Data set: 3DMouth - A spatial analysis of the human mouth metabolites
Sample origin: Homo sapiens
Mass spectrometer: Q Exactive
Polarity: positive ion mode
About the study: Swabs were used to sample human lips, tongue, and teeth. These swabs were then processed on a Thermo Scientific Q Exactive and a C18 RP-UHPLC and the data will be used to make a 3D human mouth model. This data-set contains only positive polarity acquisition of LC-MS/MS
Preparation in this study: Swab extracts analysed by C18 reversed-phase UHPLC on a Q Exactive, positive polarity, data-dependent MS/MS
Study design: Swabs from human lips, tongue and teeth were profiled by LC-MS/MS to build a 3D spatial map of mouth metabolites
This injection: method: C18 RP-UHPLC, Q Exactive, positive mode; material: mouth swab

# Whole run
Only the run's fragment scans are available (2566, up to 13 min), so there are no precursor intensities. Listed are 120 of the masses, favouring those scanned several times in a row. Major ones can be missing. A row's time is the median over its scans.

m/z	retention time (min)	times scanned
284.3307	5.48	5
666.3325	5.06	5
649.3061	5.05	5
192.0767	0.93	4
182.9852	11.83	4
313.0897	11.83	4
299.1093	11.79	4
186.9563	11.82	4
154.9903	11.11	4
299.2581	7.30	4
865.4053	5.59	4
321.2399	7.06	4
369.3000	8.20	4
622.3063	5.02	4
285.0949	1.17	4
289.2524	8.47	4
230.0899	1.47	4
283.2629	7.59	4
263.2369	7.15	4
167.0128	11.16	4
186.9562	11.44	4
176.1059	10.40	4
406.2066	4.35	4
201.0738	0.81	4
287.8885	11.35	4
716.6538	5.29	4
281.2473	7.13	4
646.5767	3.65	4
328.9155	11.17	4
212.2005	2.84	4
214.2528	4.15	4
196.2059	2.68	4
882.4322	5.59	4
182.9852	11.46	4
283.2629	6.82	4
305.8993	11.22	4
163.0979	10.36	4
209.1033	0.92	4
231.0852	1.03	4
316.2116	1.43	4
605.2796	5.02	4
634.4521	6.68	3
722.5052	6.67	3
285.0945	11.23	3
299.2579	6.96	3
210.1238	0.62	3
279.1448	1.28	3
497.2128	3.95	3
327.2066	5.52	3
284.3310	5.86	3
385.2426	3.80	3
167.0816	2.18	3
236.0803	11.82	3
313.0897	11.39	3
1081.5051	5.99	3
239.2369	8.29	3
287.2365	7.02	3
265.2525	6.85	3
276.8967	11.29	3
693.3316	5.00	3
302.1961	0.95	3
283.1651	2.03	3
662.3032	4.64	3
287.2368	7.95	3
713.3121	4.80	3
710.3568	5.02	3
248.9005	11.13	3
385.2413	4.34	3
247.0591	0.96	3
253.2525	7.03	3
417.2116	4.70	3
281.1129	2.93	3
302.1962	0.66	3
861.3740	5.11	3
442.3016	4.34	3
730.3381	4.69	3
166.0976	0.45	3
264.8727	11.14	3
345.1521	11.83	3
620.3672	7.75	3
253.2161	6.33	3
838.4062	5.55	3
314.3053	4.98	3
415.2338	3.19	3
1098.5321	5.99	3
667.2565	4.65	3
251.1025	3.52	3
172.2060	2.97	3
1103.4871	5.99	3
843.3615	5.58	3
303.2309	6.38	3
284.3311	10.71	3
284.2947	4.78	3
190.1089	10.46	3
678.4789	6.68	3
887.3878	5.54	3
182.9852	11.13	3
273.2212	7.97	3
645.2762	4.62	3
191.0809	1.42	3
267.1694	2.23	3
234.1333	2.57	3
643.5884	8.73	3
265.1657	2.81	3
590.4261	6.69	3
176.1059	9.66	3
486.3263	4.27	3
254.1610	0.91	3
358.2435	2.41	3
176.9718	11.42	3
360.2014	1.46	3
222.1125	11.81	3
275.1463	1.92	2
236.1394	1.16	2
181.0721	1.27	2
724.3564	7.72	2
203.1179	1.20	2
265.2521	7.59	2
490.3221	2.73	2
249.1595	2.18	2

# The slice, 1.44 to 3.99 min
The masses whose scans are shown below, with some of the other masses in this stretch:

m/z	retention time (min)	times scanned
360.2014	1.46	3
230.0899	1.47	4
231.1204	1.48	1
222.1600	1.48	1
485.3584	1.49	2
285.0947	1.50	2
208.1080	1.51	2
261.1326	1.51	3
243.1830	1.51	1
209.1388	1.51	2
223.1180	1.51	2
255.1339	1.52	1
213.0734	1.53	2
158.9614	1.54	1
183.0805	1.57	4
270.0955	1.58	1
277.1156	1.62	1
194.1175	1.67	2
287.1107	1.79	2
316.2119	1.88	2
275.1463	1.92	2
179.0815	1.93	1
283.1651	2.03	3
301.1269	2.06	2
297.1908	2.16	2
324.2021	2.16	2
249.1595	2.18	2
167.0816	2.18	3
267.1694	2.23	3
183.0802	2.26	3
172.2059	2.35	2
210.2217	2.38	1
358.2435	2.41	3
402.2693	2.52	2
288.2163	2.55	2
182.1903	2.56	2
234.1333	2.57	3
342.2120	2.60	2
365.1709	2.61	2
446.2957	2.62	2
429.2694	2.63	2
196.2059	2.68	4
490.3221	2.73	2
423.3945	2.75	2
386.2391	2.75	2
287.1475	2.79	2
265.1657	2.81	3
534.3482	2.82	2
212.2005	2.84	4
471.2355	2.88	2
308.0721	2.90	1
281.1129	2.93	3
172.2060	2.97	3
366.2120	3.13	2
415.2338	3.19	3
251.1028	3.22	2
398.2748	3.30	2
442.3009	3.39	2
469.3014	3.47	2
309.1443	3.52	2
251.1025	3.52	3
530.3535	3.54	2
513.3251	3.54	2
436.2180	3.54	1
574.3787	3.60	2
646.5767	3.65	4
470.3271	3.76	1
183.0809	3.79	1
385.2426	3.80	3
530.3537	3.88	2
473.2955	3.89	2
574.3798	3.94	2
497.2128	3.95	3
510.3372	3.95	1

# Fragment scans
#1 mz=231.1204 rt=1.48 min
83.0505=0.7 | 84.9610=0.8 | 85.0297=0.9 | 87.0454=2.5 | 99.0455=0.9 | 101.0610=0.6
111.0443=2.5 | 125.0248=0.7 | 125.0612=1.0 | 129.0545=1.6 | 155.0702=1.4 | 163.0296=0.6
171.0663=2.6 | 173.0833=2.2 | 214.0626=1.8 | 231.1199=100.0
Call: Tentative composition C9H20NaO5+. A better scan would help confirm this.

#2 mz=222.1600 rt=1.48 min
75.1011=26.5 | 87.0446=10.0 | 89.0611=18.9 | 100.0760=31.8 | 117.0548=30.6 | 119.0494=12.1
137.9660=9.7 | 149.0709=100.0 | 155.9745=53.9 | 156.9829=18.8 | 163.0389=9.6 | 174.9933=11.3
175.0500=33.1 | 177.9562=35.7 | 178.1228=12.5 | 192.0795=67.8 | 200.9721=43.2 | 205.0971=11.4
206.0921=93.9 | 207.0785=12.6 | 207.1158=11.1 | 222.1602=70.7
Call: Likely formula C12H19N3O ([M+H]+, ion C12H20N3O+). Much of the strong signal is not assigned to this ion.

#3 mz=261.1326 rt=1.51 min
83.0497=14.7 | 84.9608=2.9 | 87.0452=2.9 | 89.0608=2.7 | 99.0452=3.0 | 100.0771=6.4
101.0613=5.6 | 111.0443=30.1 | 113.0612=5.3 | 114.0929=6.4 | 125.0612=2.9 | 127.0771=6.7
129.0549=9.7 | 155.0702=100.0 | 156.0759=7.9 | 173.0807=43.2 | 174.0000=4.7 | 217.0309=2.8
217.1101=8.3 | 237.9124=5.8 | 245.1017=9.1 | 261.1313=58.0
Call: Probably not a sample metabolite as such: magnesium adduct ion, MgC12H19N3O2+. Confidence 0.65.

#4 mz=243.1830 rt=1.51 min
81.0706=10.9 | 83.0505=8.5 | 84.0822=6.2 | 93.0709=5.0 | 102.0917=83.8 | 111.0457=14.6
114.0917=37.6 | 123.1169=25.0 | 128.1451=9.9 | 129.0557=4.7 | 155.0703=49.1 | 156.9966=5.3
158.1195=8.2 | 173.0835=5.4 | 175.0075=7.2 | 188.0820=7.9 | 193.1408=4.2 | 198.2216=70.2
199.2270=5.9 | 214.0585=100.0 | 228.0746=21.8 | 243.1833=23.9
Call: Fragments with one fitting formula: 123.1169 C9H15+, 114.0917 C6H12NO+, 102.0917 C5H12NO+, 81.0706 C6H9+.

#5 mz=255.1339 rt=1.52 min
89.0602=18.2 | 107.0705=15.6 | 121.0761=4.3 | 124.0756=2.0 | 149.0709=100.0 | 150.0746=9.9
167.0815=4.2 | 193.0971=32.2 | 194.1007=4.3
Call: [M+H]+ of C12H18N2O4; a weak lead is Cc1ccc(NC(=O)OCCOCCO)cc1N or something close to it. Confidence 0.51. Class: Benzene and substituted derivatives.
Peak assignments:
193.0971 C10H13N2O2+
167.0815 C8H11N2O2+
149.0709 C8H9N2O+
121.0761 C7H9N2+
107.0705 C4H11O3+
89.0602 C4H9O2+
Possible structures for C12H18N2O4 [M+H]+ (probability):
0.39 Cc1ccc(NC(=O)OCCOCCO)cc1N
0.21 Cc1ccc(N)cc1NC(=O)OCCOCCO
0.15 Cc1c(N)cccc1NC(=O)OCCOCCO
0.25 not listed

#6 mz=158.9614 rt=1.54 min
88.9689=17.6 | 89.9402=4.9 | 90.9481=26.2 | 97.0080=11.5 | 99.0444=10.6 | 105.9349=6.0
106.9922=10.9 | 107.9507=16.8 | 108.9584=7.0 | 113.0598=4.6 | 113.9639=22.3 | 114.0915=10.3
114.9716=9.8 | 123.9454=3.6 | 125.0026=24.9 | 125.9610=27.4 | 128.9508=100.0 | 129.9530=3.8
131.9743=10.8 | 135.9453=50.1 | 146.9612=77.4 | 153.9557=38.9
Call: Reads as salt cluster ion. Confidence 0.80.

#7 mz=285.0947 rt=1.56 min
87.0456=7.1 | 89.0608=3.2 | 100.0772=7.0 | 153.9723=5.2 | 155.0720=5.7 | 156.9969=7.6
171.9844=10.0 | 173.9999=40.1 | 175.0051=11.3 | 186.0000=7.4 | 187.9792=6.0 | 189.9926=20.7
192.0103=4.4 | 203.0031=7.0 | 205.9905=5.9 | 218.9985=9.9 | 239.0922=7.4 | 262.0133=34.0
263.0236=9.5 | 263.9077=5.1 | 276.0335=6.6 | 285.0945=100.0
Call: Tentative composition C11H18NaO7+. Another ion of the same compound would help confirm this.

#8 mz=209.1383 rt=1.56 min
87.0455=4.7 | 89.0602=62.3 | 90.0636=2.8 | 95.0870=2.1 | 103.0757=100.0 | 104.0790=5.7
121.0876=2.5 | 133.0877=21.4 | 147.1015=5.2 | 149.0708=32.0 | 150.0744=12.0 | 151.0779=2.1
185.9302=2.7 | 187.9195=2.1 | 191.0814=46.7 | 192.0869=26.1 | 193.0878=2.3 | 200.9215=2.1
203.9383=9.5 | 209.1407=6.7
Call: [M+H]+ of C9H20O5; a weak lead is COCCOCCOCCOCCO or something close to it. Confidence 0.52.
Peak assignments:
209.1407 C9H21O5+ precursor
147.1015 C7H15O3+
103.0757 C5H11O2+
89.0602 C4H9O2+
Possible structures for C9H20O5 [M+H]+ (probability):
0.34 COCCOCCOCCOCCO
0.66 not listed

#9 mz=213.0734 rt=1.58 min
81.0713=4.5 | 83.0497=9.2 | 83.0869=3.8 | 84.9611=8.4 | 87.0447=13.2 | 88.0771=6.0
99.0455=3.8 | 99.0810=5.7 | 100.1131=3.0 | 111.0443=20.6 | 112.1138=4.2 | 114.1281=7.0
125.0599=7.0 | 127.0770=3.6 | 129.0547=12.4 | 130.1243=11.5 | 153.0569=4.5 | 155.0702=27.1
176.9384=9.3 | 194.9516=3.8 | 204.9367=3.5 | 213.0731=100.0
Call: Tentative composition C8H14NaO5+. This spectrum alone may not be enough to confirm it. Confidence 0.75.
Peak assignments:
213.0731 C8H14NaO5+ precursor
129.0547 C6H9O3+
125.0599 C7H9O2+
111.0443 C6H7O2+
99.0810 C6H11O+
87.0447 C4H7O2+
83.0497 C5H7O+

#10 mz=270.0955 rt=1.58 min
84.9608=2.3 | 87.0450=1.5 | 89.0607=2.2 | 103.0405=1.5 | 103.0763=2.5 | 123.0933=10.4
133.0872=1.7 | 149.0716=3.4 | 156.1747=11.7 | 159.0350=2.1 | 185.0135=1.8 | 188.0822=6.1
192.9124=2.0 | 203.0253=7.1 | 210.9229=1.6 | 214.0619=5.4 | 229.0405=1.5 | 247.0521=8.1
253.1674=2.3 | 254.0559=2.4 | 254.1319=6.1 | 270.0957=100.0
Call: Fragments with one fitting formula: 103.0763 C5H11O2+, 89.0607 C4H9O2+, 87.0450 C4H7O2+. Possible markers: 89.0607 (polyethylene glycol unit).

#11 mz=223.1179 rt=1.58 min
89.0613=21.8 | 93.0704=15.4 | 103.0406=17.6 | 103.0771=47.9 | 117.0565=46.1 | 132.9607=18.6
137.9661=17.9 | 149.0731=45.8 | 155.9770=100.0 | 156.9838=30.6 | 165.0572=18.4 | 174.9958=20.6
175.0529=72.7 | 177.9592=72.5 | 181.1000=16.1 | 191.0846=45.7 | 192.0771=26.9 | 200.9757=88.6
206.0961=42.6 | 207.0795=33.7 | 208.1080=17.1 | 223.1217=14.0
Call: Tentative composition C9H19O6+. This spectrum alone may not be enough to confirm it. Much of the strong signal is not assigned to this ion.

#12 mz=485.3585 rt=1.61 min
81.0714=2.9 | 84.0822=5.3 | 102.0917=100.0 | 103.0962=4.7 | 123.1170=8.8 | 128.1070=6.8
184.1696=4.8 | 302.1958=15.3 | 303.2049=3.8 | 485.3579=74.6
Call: [M+H]+ of C26H48N2O6, probably CC1(C)CC(OC(=O)CCC(=O)OC2CC(C)(C)N(CCO)C(C)(C)C2)CC(C)(C)N1CCO. Confidence 0.72. Class: Piperidines.
Peak assignments:
485.3579 C26H49N2O6+ precursor
302.1958 C15H28NO5+ (*OC(=O)CCC(=O)OC1CC(C)(C)N(CCO)C(C)(C)C1)
184.1696 C11H22NO+ (*C1CC(C)(C)N(CCO)C(C)(C)C1)
128.1070 C7H14NO+
123.1170 C9H15+
102.0917 C5H12NO+
Possible structures for C26H48N2O6 [M+H]+ (probability):
0.72 CC1(C)CC(OC(=O)CCC(=O)OC2CC(C)(C)N(CCO)C(C)(C)C2)CC(C)(C)N1CCO
0.04 CCON1C(C)(C)CC(OC(=O)CCC(=O)OC2CC(C)(C)N(OCC)C(C)(C)C2)CC1(C)C
0.24 not listed

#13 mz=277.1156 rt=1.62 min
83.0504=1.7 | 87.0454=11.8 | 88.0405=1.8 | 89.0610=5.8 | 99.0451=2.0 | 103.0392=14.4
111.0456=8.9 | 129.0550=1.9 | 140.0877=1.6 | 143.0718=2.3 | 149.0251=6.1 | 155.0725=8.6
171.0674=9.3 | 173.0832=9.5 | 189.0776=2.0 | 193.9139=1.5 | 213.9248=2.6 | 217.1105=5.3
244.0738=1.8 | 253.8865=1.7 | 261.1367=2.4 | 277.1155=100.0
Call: Tentative composition C12H18N2NaO4+.

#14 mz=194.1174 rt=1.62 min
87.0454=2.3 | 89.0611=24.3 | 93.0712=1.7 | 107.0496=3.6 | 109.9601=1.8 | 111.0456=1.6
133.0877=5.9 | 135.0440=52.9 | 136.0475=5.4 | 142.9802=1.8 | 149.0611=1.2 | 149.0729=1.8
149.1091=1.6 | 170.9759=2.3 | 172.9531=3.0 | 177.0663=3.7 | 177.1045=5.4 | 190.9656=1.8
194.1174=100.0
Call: Composition C11H16NO2+; not identified further. A better scan would help confirm this. Confidence 0.97.
Peak assignments:
194.1174 C11H16NO2+ precursor
135.0440 C8H7O2+
107.0496 C7H7O+

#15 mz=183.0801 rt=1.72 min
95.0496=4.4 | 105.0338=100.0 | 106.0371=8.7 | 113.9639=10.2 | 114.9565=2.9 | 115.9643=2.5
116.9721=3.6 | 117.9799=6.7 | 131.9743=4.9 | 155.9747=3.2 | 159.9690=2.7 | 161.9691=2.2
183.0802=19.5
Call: [M+H]+ of C13H10O, probably Benzophenone, O=C(c1ccccc1)c1ccccc1. Confidence 0.78.
Peak assignments:
183.0802 C13H11O+ precursor
105.0338 C7H5O+ benzoyl
95.0496 C6H7O+
Possible structures for C13H10O [M+H]+ (probability):
0.78 Benzophenone, O=C(c1ccccc1)c1ccccc1
0.22 not listed

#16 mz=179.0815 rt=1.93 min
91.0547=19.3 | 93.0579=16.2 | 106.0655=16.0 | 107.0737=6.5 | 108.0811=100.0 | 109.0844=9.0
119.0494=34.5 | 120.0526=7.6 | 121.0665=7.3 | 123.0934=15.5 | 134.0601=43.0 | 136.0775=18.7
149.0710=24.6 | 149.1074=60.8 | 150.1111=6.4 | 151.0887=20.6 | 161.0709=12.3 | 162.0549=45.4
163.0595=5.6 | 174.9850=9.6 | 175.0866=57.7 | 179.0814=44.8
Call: Composition C9H11N2O2+; not identified further. Confidence 0.99.
Peak assignments:
179.0814 C9H11N2O2+ precursor
162.0549 C9H8NO2+
161.0709 C9H9N2O+
149.0710 C8H9N2O+
134.0601 C8H8NO+
119.0494 C8H7O+
108.0811 C7H10N+
106.0655 C7H8N+
93.0579 C6H7N+•
91.0547 C7H7+

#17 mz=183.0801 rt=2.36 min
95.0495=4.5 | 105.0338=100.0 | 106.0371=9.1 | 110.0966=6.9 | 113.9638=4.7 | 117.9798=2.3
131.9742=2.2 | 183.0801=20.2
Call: [M+H]+ of C13H10O, probably Benzophenone, O=C(c1ccccc1)c1ccccc1. Confidence 0.77. Class: Benzene and substituted derivatives.
Peak assignments:
183.0801 C13H11O+ precursor
105.0338 C7H5O+ benzoyl
95.0495 C6H7O+
Possible structures for C13H10O [M+H]+ (probability):
0.77 Benzophenone, O=C(c1ccccc1)c1ccccc1
0.23 not listed

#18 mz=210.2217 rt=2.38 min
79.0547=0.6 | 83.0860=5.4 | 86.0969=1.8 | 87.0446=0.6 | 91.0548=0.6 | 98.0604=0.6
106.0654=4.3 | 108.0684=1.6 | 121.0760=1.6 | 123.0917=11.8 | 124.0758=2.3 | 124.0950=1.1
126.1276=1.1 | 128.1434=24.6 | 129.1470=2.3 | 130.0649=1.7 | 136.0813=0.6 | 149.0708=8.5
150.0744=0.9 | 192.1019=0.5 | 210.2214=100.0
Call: Composition C14H28N+; not identified further. Confidence 0.91.
Peak assignments:
210.2214 C14H28N+ precursor
128.1434 C8H18N+
126.1276 C8H16N+
86.0969 C5H12N+
83.0860 C6H11+
Possible structures for C14H27N [M+H]+ (probability):
0.13 N-cyclohexyl-N-ethylcyclohexanamine, CCN(C1CCCCC1)C1CCCCC1
0.87 not listed

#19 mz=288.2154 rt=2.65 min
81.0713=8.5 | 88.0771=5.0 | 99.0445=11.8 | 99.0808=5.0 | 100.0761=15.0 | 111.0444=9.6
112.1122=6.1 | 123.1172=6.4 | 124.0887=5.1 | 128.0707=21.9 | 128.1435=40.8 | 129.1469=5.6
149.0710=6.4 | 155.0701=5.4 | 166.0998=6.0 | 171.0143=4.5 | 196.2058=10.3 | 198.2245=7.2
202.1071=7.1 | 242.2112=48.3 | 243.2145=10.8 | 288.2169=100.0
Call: Tentative composition C15H30NO4+. A better scan would help confirm this. Confidence 0.58.
Peak assignments:
288.2169 C15H30NO4+ precursor
242.2112 C14H28NO2+
202.1071 C9H16NO4+
196.2058 C13H26N+
128.1435 C8H18N+
128.0707 C6H10NO2+
123.1172 C9H15+
112.1122 C7H14N+
111.0444 C6H7O2+
100.0761 C5H10NO+
99.0808 C6H11O+
99.0445 C5H7O2+

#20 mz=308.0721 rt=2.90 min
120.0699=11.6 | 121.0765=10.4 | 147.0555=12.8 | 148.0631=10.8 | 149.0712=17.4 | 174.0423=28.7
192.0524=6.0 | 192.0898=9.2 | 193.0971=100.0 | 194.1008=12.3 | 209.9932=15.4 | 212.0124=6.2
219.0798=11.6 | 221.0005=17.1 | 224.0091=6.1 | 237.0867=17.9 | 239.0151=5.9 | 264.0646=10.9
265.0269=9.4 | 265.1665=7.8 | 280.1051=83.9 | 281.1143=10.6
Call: Fragments with one fitting formula: 121.0765 C7H9N2+.

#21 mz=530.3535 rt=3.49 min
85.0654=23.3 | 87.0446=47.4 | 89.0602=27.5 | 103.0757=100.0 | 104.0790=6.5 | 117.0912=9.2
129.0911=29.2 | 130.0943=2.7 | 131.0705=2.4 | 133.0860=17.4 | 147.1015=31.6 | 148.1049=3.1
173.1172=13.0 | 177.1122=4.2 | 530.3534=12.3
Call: [M+NH4]+ of C24H48O11; best candidate, uncertain: C=CCOCCOCCOCCOCCOCCOCCOCCOCCOCCOCCOC. Confidence 0.53. Class: Organooxygen compounds.
Peak assignments:
530.3534 C24H52NO11+ precursor
177.1122 C8H17O4+
173.1172 C9H17O3+
147.1015 C7H15O3+
133.0860 C6H13O3+
129.0911 C7H13O2+
117.0912 C6H13O2+
103.0757 C5H11O2+
89.0602 C4H9O2+
87.0446 C4H7O2+
85.0654 C5H9O+
Possible structures for C24H48O11 [M+NH4]+ (probability):
0.53 C=CCOCCOCCOCCOCCOCCOCCOCCOCCOCCOCCOC
0.03 C=COCCCOCCOCCOCCOCCOCCOCCOCCOCCOCCOC
0.44 not listed

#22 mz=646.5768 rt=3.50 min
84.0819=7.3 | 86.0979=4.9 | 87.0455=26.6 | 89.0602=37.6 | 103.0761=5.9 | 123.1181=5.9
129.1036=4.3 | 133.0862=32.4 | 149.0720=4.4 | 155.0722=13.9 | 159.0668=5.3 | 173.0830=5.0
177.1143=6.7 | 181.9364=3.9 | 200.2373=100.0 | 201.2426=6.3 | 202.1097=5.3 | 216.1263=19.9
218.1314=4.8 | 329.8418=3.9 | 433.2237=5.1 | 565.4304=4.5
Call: Fragments with one fitting formula: 103.0761 C5H11O2+, 89.0602 C4H9O2+. Possible markers: 89.0602 (polyethylene glycol unit).

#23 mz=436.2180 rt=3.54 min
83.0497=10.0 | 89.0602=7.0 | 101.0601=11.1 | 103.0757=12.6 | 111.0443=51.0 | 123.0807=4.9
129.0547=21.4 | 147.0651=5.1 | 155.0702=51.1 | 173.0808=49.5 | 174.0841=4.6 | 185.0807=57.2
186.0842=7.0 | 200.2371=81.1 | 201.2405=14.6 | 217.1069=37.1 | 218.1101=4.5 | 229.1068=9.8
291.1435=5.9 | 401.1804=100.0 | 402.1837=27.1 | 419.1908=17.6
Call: Composition C19H34NO10+; not identified further. Confidence 0.91.
Peak assignments:
419.1908 C19H31O10+
401.1804 C19H29O9+
291.1435 C13H23O7+
229.1068 C11H17O5+
217.1069 C10H17O5+
200.2371 C13H30N+
185.0807 C9H13O4+
173.0808 C8H13O4+
147.0651 C6H11O4+
129.0547 C6H9O3+
123.0807 C8H11O+
111.0443 C6H7O2+
103.0757 C5H11O2+
101.0601 C5H9O2+
89.0602 C4H9O2+
83.0497 C5H7O+

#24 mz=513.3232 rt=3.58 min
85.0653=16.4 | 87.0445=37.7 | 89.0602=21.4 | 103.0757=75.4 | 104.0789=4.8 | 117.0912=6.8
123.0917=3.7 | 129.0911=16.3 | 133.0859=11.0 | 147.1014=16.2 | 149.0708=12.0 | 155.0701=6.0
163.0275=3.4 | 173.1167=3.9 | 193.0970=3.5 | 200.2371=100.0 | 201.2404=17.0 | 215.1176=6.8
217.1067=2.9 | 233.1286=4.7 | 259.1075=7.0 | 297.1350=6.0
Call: Elutes with scan 21, and the two masses fit one molecule, C24H48O11, as [M+NH4]+ there and [M+H]+ here. So this ion is probably C24H49O11+.
Peak assignments:
147.1014 C7H15O3+
133.0859 C6H13O3+
129.0911 C7H13O2+
117.0912 C6H13O2+
103.0757 C5H11O2+
89.0602 C4H9O2+
87.0445 C4H7O2+
85.0653 C5H9O+
Possible structures for C24H48O11 [M+H]+ (probability):
0.14 C=CCOCCOCCOCCOCCOCCOCCOCCOCCOCCOCCOC
0.86 not listed

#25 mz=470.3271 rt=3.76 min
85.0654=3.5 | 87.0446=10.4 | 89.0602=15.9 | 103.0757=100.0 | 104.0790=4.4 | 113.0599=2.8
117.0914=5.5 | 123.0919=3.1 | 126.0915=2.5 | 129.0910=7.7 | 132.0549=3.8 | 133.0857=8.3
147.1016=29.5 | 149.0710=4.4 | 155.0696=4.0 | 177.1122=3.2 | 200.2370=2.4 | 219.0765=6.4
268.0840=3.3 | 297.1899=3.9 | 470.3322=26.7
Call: Fragments with one fitting formula: 117.0914 C6H13O2+, 103.0757 C5H11O2+, 89.0602 C4H9O2+, 87.0446 C4H7O2+. Possible markers: 89.0602 (polyethylene glycol unit).

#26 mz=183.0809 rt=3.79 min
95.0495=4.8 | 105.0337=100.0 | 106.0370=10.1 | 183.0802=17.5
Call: [M+H]+ of C13H10O, probably Benzophenone, O=C(c1ccccc1)c1ccccc1. Confidence 0.75. Class: Benzene and substituted derivatives.
Peak assignments:
183.0802 C13H11O+ precursor
105.0337 C7H5O+ benzoyl
95.0495 C6H7O+
Possible structures for C13H10O [M+H]+ (probability):
0.75 Benzophenone, O=C(c1ccccc1)c1ccccc1
0.25 not listed

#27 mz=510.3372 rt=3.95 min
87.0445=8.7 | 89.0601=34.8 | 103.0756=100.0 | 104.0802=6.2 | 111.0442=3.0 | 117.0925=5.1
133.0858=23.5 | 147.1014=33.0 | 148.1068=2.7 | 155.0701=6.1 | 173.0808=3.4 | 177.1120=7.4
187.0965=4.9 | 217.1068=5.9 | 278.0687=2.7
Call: Fragments with one fitting formula: 103.0756 C5H11O2+, 89.0601 C4H9O2+, 87.0445 C4H7O2+. Possible markers: 89.0601 (polyethylene glycol unit).

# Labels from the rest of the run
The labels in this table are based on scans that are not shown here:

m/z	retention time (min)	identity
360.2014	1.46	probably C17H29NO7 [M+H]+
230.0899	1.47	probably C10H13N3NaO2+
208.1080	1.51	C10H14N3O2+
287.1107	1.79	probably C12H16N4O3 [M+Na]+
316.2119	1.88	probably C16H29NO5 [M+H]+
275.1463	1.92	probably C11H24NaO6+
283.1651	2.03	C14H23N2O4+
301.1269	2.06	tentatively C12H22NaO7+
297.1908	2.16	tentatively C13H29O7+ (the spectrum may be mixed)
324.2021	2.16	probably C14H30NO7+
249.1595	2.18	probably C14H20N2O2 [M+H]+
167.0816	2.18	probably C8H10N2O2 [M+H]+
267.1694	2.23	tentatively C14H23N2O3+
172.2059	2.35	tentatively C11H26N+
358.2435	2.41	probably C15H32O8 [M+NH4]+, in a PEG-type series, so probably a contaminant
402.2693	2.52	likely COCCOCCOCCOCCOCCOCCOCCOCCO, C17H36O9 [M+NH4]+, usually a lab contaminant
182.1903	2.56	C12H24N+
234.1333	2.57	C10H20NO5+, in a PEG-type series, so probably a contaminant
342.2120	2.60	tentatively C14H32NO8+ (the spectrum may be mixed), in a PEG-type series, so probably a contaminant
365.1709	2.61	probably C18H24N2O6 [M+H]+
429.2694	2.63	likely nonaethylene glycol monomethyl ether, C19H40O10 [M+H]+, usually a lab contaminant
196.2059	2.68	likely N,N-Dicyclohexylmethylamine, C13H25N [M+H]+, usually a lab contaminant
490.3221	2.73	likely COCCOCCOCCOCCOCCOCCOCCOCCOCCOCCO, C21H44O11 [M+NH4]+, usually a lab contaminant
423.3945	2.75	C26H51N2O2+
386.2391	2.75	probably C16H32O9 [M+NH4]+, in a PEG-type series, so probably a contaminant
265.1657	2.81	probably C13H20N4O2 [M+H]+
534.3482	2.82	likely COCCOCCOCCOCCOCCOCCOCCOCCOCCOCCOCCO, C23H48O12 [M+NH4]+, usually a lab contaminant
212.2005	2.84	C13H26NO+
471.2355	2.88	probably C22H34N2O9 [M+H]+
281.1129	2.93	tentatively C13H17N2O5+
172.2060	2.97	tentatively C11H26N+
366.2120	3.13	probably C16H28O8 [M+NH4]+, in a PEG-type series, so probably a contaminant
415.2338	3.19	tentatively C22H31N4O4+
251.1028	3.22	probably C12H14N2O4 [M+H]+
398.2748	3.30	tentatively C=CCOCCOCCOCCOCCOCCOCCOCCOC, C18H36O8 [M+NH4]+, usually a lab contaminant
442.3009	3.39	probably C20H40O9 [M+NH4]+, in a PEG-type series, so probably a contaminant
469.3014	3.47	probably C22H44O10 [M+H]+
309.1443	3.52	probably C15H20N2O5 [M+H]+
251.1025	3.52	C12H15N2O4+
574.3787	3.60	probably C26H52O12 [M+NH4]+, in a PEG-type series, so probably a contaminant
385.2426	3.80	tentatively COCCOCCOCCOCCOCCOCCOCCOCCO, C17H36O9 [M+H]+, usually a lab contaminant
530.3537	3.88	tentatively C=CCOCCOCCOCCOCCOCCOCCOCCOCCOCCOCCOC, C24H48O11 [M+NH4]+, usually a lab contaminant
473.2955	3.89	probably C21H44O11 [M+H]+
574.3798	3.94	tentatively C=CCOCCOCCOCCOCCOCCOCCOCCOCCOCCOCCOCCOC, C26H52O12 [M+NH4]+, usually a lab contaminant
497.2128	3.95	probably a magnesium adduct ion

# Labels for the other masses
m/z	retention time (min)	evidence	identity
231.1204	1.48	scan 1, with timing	probably [M+Na]+ of the molecule that gives 209.1388 (tentatively COCCOCCOCCOCCO or an isomer), usually a lab contaminant
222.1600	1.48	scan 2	probably C12H19N3O [M+H]+ (the spectrum may be mixed)
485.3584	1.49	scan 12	likely CC1(C)CC(OC(=O)CCC(=O)OC2CC(C)(C)N(CCO)C(C)(C)C2)CC(C)(C)N1CCO, C26H48N2O6 [M+H]+, usually a lab contaminant
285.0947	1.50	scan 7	tentatively C11H18NaO7+
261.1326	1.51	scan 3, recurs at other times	probably a magnesium adduct ion (perhaps background, or a peak's tail)
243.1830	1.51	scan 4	unassigned
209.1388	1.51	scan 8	tentatively COCCOCCOCCOCCO or an isomer, C9H20O5 [M+H]+, usually a lab contaminant
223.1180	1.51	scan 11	tentatively C9H19O6+ (the spectrum may be mixed)
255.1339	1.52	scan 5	tentatively Cc1ccc(NC(=O)OCCOCCO)cc1N or an isomer, C12H18N2O4 [M+H]+
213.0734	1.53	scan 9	tentatively C8H14NaO5+
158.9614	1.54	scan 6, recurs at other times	probably a salt cluster ion (perhaps background, or a peak's tail)
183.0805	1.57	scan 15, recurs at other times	likely Benzophenone, C13H10O [M+H]+, usually a lab contaminant (perhaps background, or a peak's tail)
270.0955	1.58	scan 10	unassigned
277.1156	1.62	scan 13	tentatively C12H18N2NaO4+
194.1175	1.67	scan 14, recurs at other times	probably C11H16NO2+ (perhaps background, or a peak's tail)
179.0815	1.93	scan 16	C9H11N2O2+
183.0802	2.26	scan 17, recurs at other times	likely Benzophenone, C13H10O [M+H]+, usually a lab contaminant (perhaps background, or a peak's tail)
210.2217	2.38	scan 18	C14H28N+
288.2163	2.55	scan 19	tentatively C15H30NO4+
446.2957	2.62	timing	probably [M+NH4]+ of the molecule that gives 429.2694 (likely nonaethylene glycol monomethyl ether), usually a lab contaminant
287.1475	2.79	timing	probably [M+Na]+ of the molecule that gives 265.1657 (C13H20N4O2)
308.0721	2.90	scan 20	unassigned
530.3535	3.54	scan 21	tentatively C=CCOCCOCCOCCOCCOCCOCCOCCOCCOCCOCCOC, C24H48O11 [M+NH4]+, usually a lab contaminant
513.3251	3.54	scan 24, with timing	probably [M+H]+ of the molecule that gives 530.3535 (tentatively C=CCOCCOCCOCCOCCOCCOCCOCCOCCOCCOCCOC), usually a lab contaminant
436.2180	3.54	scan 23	C19H34NO10+
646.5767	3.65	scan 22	unassigned
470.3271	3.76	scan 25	unassigned
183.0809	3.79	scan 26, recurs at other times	likely Benzophenone, C13H10O [M+H]+, usually a lab contaminant (perhaps background, or a peak's tail)
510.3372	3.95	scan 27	unassigned

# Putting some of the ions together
- At 1.51 min, 2 masses probably come from one molecule, tentatively COCCOCCOCCOCCO or an isomer (C9H20O5), usually a lab contaminant: 209.1388 [M+H]+ and 231.1204 [M+Na]+.
- At 2.63 min, 2 masses probably come from one molecule, likely nonaethylene glycol monomethyl ether (C19H40O10), usually a lab contaminant: 429.2694 [M+H]+ and 446.2957 [M+NH4]+.
- At 2.81 min, 2 masses probably come from one molecule, C13H20N4O2: 265.1657 [M+H]+ and 287.1475 [M+Na]+.
- At 3.54 min, 2 masses probably come from one molecule, tentatively C=CCOCCOCCOCCOCCOCCOCCOCCOCCOCCOCCOC (C24H48O11), usually a lab contaminant: 530.3535 [M+NH4]+ and 513.3251 [M+H]+.